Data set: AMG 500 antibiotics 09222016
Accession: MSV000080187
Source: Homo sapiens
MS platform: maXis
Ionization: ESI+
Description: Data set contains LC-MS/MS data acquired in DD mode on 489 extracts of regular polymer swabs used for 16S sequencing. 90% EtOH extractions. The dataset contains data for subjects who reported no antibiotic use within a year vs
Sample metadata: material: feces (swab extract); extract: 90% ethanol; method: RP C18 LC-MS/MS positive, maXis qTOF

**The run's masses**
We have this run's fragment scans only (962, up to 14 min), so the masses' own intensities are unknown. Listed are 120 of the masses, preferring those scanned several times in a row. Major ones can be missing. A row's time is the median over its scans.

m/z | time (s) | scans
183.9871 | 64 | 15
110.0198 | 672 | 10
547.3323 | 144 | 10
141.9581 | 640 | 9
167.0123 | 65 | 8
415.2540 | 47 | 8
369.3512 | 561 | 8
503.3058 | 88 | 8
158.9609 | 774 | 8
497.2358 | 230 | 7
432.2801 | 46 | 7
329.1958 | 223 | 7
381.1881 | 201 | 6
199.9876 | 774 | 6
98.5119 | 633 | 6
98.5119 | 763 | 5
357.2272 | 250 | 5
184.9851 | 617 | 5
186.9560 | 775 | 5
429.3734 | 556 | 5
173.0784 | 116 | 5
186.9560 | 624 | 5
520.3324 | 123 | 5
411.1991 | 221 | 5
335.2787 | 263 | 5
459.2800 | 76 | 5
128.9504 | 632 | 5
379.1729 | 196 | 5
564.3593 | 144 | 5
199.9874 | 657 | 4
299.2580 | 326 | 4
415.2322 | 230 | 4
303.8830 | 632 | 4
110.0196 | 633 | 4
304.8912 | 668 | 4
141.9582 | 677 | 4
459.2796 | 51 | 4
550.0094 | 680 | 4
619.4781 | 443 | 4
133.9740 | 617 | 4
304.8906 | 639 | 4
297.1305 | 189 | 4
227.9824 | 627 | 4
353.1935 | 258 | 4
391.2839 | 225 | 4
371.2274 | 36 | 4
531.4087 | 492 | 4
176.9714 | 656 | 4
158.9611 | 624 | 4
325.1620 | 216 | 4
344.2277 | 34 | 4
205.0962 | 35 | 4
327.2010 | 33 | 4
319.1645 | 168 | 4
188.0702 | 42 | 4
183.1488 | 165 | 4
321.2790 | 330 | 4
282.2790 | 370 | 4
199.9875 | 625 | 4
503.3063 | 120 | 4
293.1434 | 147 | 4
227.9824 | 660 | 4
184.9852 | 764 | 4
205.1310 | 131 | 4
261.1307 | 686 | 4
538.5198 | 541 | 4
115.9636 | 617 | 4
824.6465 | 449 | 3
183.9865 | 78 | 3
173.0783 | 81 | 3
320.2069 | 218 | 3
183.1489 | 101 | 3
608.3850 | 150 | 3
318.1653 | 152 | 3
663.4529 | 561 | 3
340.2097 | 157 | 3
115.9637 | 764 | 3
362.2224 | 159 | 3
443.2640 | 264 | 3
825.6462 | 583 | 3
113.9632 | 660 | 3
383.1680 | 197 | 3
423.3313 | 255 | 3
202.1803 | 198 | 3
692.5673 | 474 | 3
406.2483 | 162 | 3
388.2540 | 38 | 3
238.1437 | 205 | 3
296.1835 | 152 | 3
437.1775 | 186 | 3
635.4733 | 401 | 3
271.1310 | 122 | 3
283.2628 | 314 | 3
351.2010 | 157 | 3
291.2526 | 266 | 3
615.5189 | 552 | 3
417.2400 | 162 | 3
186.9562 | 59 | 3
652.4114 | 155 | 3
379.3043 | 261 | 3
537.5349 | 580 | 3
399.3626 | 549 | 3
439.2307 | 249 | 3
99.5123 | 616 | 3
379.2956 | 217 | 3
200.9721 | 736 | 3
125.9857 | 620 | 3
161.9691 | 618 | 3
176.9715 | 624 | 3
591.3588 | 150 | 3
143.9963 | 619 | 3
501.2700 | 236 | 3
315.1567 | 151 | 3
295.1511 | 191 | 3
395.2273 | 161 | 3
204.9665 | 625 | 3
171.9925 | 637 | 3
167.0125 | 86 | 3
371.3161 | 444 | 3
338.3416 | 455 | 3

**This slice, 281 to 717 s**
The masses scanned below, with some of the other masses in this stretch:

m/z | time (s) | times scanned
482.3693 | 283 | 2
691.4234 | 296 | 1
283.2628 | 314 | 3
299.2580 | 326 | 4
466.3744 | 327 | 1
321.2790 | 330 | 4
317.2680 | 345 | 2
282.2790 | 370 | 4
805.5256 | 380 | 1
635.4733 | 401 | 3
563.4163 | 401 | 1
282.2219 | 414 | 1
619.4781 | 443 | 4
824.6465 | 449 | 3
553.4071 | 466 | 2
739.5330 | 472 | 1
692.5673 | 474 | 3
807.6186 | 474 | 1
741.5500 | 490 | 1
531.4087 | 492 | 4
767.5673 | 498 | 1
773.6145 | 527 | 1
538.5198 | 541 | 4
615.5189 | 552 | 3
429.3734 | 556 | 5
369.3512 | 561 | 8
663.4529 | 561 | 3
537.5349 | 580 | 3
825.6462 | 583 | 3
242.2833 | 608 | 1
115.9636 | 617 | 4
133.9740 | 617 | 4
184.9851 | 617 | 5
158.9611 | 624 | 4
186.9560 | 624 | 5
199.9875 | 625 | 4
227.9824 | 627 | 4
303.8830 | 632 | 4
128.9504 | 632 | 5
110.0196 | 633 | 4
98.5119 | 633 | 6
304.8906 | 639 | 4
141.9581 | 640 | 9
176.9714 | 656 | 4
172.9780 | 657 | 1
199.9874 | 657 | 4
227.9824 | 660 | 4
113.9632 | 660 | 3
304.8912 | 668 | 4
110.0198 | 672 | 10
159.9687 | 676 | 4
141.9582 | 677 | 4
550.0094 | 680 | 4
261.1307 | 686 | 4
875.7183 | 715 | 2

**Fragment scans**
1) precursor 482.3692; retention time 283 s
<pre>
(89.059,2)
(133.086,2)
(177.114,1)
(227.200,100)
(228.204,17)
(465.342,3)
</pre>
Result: Likely CCCCCCCCCCCC(=O)OCCOCCOCCOCCOCCOCCO or a close isomer (C24H48O8, [M+NH4]+). Class: Fatty Acyls.
Peak assignments:
- 227.200: C14H27O2+

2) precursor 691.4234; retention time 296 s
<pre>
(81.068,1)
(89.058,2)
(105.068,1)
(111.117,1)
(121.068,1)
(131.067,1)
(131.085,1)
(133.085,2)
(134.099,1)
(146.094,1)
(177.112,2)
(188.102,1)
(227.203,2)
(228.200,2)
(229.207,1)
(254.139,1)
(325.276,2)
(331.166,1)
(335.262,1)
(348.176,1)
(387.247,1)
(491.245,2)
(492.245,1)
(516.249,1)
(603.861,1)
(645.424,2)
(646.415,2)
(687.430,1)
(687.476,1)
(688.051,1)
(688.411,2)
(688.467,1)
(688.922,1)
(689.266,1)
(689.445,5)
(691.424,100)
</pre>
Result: Fragments with one fitting formula: 131.085 C10H11+, 111.117 C8H15+, 89.058 C4H9O2+. Commonly read as 89.058 (polyethylene glycol unit), though other structures fit. No formula scored well. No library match.

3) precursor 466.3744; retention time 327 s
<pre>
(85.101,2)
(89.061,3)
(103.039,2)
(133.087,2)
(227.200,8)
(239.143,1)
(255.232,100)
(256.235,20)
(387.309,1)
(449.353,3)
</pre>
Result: Tentatively CCCCCCCCCCCCCC(=O)OCCOCCOCCOCCOCCO or a related isomer (C24H48O7, [M+NH4]+). Class: Fatty Acyls.
Peak assignments:
- 255.232: C16H31O2+
- 227.200: C14H27O2+

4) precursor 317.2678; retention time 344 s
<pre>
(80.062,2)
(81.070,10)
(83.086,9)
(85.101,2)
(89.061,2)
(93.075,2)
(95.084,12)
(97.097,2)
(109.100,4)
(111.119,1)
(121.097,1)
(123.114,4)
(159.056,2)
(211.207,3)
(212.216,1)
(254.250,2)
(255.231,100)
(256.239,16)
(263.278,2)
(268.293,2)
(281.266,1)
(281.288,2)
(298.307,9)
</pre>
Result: Likely 2-(2-hydroxyethoxy)ethyl tetradecanoate, CCCCCCCCCCCCCC(=O)OCCOCCO or a close isomer (C18H36O4, [M+H]+). Class: Fatty Acyls.
Peak assignments:
- 255.231: C16H31O2+ (loss of C2H6O2)
- 95.084: C7H11+
- 83.086: C6H11+
- 81.070: C6H9+

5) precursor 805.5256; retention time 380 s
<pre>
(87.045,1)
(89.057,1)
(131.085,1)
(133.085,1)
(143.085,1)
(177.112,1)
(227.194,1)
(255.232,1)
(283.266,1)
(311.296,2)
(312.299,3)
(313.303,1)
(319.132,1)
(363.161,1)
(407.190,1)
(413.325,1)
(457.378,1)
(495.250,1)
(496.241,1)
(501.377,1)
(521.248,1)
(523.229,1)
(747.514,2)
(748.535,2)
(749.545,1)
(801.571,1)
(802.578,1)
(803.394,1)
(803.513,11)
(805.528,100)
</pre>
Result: Fragments with one fitting formula: 143.085 C11H11+, 131.085 C10H11+. No formula scored well. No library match.

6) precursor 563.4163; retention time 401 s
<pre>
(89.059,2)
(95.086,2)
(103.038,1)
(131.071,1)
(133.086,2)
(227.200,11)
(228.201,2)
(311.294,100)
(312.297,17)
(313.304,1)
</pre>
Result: Likely CCCCCCCCCCCCCCCCCC(=O)OCCOCCOCCOCCOCCOCC(=O)O or a close isomer (C30H58O9, [M+H]+). Class: Carboxylic acids and derivatives.
Peak assignments:
- 311.294: C20H39O2+
- 227.200: C14H27O2+

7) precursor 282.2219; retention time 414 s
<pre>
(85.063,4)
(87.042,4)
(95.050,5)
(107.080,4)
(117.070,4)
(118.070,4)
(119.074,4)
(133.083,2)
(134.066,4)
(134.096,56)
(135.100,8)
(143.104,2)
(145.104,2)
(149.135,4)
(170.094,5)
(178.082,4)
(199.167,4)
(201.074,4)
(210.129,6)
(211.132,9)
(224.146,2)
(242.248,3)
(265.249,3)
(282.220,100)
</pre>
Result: Likely formula C20H27N ([M+H]+, ion C20H28N+). A better scan would help confirm this.
Ranked candidates for C20H27N [M+H]+:
- DBDPA, CC(C)(C)c1ccc(Nc2ccc(C(C)(C)C)cc2)cc1 23%
- something else 77%
Peak assignments:
- 282.220: precursor
- 134.096: C9H12N+ (loss of C11H16)
- 117.070: C9H9+ (loss of C11H19N)

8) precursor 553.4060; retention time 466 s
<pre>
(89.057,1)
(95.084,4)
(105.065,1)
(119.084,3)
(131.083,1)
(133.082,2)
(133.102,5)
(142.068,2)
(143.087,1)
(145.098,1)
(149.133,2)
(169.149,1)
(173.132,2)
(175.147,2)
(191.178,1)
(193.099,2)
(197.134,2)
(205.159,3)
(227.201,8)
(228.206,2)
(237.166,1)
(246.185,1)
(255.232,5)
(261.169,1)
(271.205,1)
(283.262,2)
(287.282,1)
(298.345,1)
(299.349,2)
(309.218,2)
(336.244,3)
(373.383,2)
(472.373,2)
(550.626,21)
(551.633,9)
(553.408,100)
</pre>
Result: Best ion formula, uncertain: C30H58NaO7+. This ion alone may not settle the call.

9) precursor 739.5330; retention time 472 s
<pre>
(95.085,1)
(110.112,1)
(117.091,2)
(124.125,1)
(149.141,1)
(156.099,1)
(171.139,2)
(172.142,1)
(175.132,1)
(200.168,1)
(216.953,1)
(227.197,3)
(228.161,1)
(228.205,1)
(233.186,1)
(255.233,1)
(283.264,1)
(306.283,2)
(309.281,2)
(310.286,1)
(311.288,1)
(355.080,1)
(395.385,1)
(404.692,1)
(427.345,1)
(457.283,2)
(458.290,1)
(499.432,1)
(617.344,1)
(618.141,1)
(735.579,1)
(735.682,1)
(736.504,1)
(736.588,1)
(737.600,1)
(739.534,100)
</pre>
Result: Fragments with one fitting formula: 117.091 C6H13O2+, 95.085 C7H11+. No formula scored well. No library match.

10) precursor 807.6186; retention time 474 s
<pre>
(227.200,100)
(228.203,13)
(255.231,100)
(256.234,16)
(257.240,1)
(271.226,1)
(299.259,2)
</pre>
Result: Best ion formula, uncertain: C44H87O12+. This ion alone may not settle the call.
Peak assignments:
- 255.231: C16H31O2+
- 227.200: C14H27O2+

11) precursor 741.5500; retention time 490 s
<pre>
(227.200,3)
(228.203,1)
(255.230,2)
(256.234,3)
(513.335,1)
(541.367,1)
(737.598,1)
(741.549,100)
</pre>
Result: Best ion formula, uncertain: C40H78NaO10+.
Ranked candidates for C40H78O10 [M+Na]+:
- CCCCCCCCCCCCCC(=O)OCCOCCOCCOCCOCCOCCOCCOC(=O)CCCCCCCCCCC (in silico) 20%
- something else 80%
Peak assignments:
- 741.549: precursor
- 541.367: C28H54NaO8+
- 513.335: C26H50NaO8+
- 255.230: C16H31O2+
- 227.200: C14H27O2+

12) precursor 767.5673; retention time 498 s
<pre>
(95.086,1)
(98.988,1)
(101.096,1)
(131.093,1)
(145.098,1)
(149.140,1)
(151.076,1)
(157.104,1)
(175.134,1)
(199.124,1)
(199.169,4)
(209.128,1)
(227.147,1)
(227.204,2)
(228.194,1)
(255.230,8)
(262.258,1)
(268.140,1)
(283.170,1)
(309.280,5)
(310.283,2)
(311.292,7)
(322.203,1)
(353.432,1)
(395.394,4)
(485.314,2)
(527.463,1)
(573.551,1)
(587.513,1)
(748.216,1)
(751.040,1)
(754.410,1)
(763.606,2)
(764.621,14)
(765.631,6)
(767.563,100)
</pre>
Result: Fragments with one fitting formula: 149.140 C5H17N4O+, 101.096 C6H13O+, 95.086 C7H11+. No formula scored well. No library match.

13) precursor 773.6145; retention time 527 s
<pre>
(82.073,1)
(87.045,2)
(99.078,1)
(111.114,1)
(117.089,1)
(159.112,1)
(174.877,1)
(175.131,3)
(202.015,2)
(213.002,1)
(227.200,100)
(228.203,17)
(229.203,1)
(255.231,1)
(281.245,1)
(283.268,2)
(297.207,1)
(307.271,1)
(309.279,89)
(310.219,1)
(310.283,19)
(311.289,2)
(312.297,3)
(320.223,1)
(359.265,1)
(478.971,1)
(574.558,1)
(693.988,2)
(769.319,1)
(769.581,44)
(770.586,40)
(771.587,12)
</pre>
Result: Best ion formula, uncertain: C44H85O10+.
Ranked candidates for C44H84O10 [M+H]+:
- CCCCCCCCC=CCCCCCCCC(=O)OCCOCCOCCOCCOCCOCCOCCOC(=O)CCCCCCCCCCC (in silico) 22%
- something else 78%
Peak assignments:
- 309.279: C20H37O2+
- 227.200: C14H27O2+

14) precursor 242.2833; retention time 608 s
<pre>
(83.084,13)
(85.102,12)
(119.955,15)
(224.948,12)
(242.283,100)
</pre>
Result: Ion formula C16H36N+; adduct and structure open.

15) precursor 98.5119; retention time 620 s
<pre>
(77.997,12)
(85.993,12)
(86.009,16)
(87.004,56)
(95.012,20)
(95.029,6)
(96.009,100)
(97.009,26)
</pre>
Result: No formula scored well. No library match.

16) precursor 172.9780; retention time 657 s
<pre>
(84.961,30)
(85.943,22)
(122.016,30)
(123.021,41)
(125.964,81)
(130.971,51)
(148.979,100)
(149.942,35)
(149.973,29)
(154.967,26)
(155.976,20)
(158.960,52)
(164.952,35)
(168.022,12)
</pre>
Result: Likely inorganic or metal-containing ion. A better scan would help confirm this.

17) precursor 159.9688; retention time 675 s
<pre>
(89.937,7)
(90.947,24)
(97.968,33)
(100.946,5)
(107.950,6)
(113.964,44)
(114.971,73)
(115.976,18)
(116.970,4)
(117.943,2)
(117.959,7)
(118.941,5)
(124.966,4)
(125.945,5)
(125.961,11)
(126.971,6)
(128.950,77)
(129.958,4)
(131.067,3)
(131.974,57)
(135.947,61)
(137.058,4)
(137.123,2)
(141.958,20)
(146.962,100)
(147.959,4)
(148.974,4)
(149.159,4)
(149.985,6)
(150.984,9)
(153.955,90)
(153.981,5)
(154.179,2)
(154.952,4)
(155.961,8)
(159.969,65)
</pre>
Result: Likely inorganic or metal-containing ion.

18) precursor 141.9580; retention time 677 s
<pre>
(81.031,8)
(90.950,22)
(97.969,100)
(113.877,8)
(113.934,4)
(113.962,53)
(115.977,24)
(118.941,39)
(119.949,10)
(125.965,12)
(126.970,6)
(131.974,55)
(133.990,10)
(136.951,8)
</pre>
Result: Likely inorganic or metal-containing ion.

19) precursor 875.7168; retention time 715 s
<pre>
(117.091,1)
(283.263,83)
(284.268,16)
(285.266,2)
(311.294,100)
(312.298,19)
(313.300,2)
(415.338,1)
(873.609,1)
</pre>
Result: Tentatively CCCCCCCCCCCCCCCCCC(=O)OCCOCCOCCOCCOCCOCCOCCOCCOC(=O)CCCCCCCCCCCCCCC or a related isomer (C50H98O11, [M+H]+).
Ranked candidates for C50H98O11 [M+H]+:
- CCCCCCCCCCCCCCCCCC(=O)OCCOCCOCCOCCOCCOCCOCCOCCOC(=O)CCCCCCCCCCCCCCC 40%
- something else 60%
Peak assignments:
- 311.294: C20H39O2+
- 283.263: C18H35O2+

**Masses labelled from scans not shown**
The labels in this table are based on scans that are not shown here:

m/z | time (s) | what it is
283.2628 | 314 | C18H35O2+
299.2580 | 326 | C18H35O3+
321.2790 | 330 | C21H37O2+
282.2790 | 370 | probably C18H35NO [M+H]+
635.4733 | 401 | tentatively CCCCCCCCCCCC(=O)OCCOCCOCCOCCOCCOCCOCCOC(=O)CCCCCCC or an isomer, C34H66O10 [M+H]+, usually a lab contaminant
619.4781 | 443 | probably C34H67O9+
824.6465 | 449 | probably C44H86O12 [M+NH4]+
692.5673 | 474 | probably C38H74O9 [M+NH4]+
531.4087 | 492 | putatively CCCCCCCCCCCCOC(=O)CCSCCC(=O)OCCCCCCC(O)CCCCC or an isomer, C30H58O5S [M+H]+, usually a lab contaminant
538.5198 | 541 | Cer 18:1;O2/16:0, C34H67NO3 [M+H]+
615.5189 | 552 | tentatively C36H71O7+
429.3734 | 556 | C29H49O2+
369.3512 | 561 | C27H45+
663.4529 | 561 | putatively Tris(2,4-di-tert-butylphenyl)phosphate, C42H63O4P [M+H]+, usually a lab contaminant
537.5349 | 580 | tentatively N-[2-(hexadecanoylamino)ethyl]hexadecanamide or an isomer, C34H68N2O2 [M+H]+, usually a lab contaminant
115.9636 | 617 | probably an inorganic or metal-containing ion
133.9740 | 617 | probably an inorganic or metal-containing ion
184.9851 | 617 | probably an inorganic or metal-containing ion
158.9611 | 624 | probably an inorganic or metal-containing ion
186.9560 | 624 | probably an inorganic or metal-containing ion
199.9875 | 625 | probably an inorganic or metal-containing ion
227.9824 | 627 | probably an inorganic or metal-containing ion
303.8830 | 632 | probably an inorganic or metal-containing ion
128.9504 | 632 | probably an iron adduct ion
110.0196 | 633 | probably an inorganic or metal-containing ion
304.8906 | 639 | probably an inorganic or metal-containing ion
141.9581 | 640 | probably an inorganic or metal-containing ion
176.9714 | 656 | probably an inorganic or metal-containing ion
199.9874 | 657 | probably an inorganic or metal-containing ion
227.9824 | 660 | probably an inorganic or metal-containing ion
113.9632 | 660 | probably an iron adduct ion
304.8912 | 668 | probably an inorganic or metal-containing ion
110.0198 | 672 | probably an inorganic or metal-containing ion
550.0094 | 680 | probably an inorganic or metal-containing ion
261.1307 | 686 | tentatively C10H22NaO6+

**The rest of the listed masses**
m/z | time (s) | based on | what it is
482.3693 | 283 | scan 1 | likely CCCCCCCCCCCC(=O)OCCOCCOCCOCCOCCOCCO or an isomer, C24H48O8 [M+NH4]+, usually a lab contaminant
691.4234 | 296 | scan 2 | unknown
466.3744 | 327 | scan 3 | tentatively CCCCCCCCCCCCCC(=O)OCCOCCOCCOCCOCCO or an isomer, C24H48O7 [M+NH4]+, usually a lab contaminant
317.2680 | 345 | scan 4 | likely 2-(2-hydroxyethoxy)ethyl tetradecanoate or an isomer, C18H36O4 [M+H]+, usually a lab contaminant
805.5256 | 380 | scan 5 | unknown
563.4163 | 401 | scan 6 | likely CCCCCCCCCCCCCCCCCC(=O)OCCOCCOCCOCCOCCOCC(=O)O or an isomer, C30H58O9 [M+H]+, usually a lab contaminant
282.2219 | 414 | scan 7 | probably C20H27N [M+H]+
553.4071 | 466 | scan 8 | tentatively C30H58NaO7+
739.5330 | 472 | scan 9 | unknown
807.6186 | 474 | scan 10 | tentatively C44H87O12+
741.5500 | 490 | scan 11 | tentatively C40H78NaO10+
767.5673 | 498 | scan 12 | unknown
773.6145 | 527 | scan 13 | tentatively C44H85O10+
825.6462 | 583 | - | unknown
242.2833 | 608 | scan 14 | probably C16H36N+
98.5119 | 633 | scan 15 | unknown
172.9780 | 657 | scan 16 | probably an inorganic or metal-containing ion
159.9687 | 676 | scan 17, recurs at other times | probably an inorganic or metal-containing ion (perhaps background, or a peak's tail)
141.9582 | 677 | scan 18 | probably an inorganic or metal-containing ion
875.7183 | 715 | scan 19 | tentatively CCCCCCCCCCCCCCCCCC(=O)OCCOCCOCCOCCOCCOCCOCCOCCOC(=O)CCCCCCCCCCCCCCC or an isomer, C50H98O11 [M+H]+, usually a lab contaminant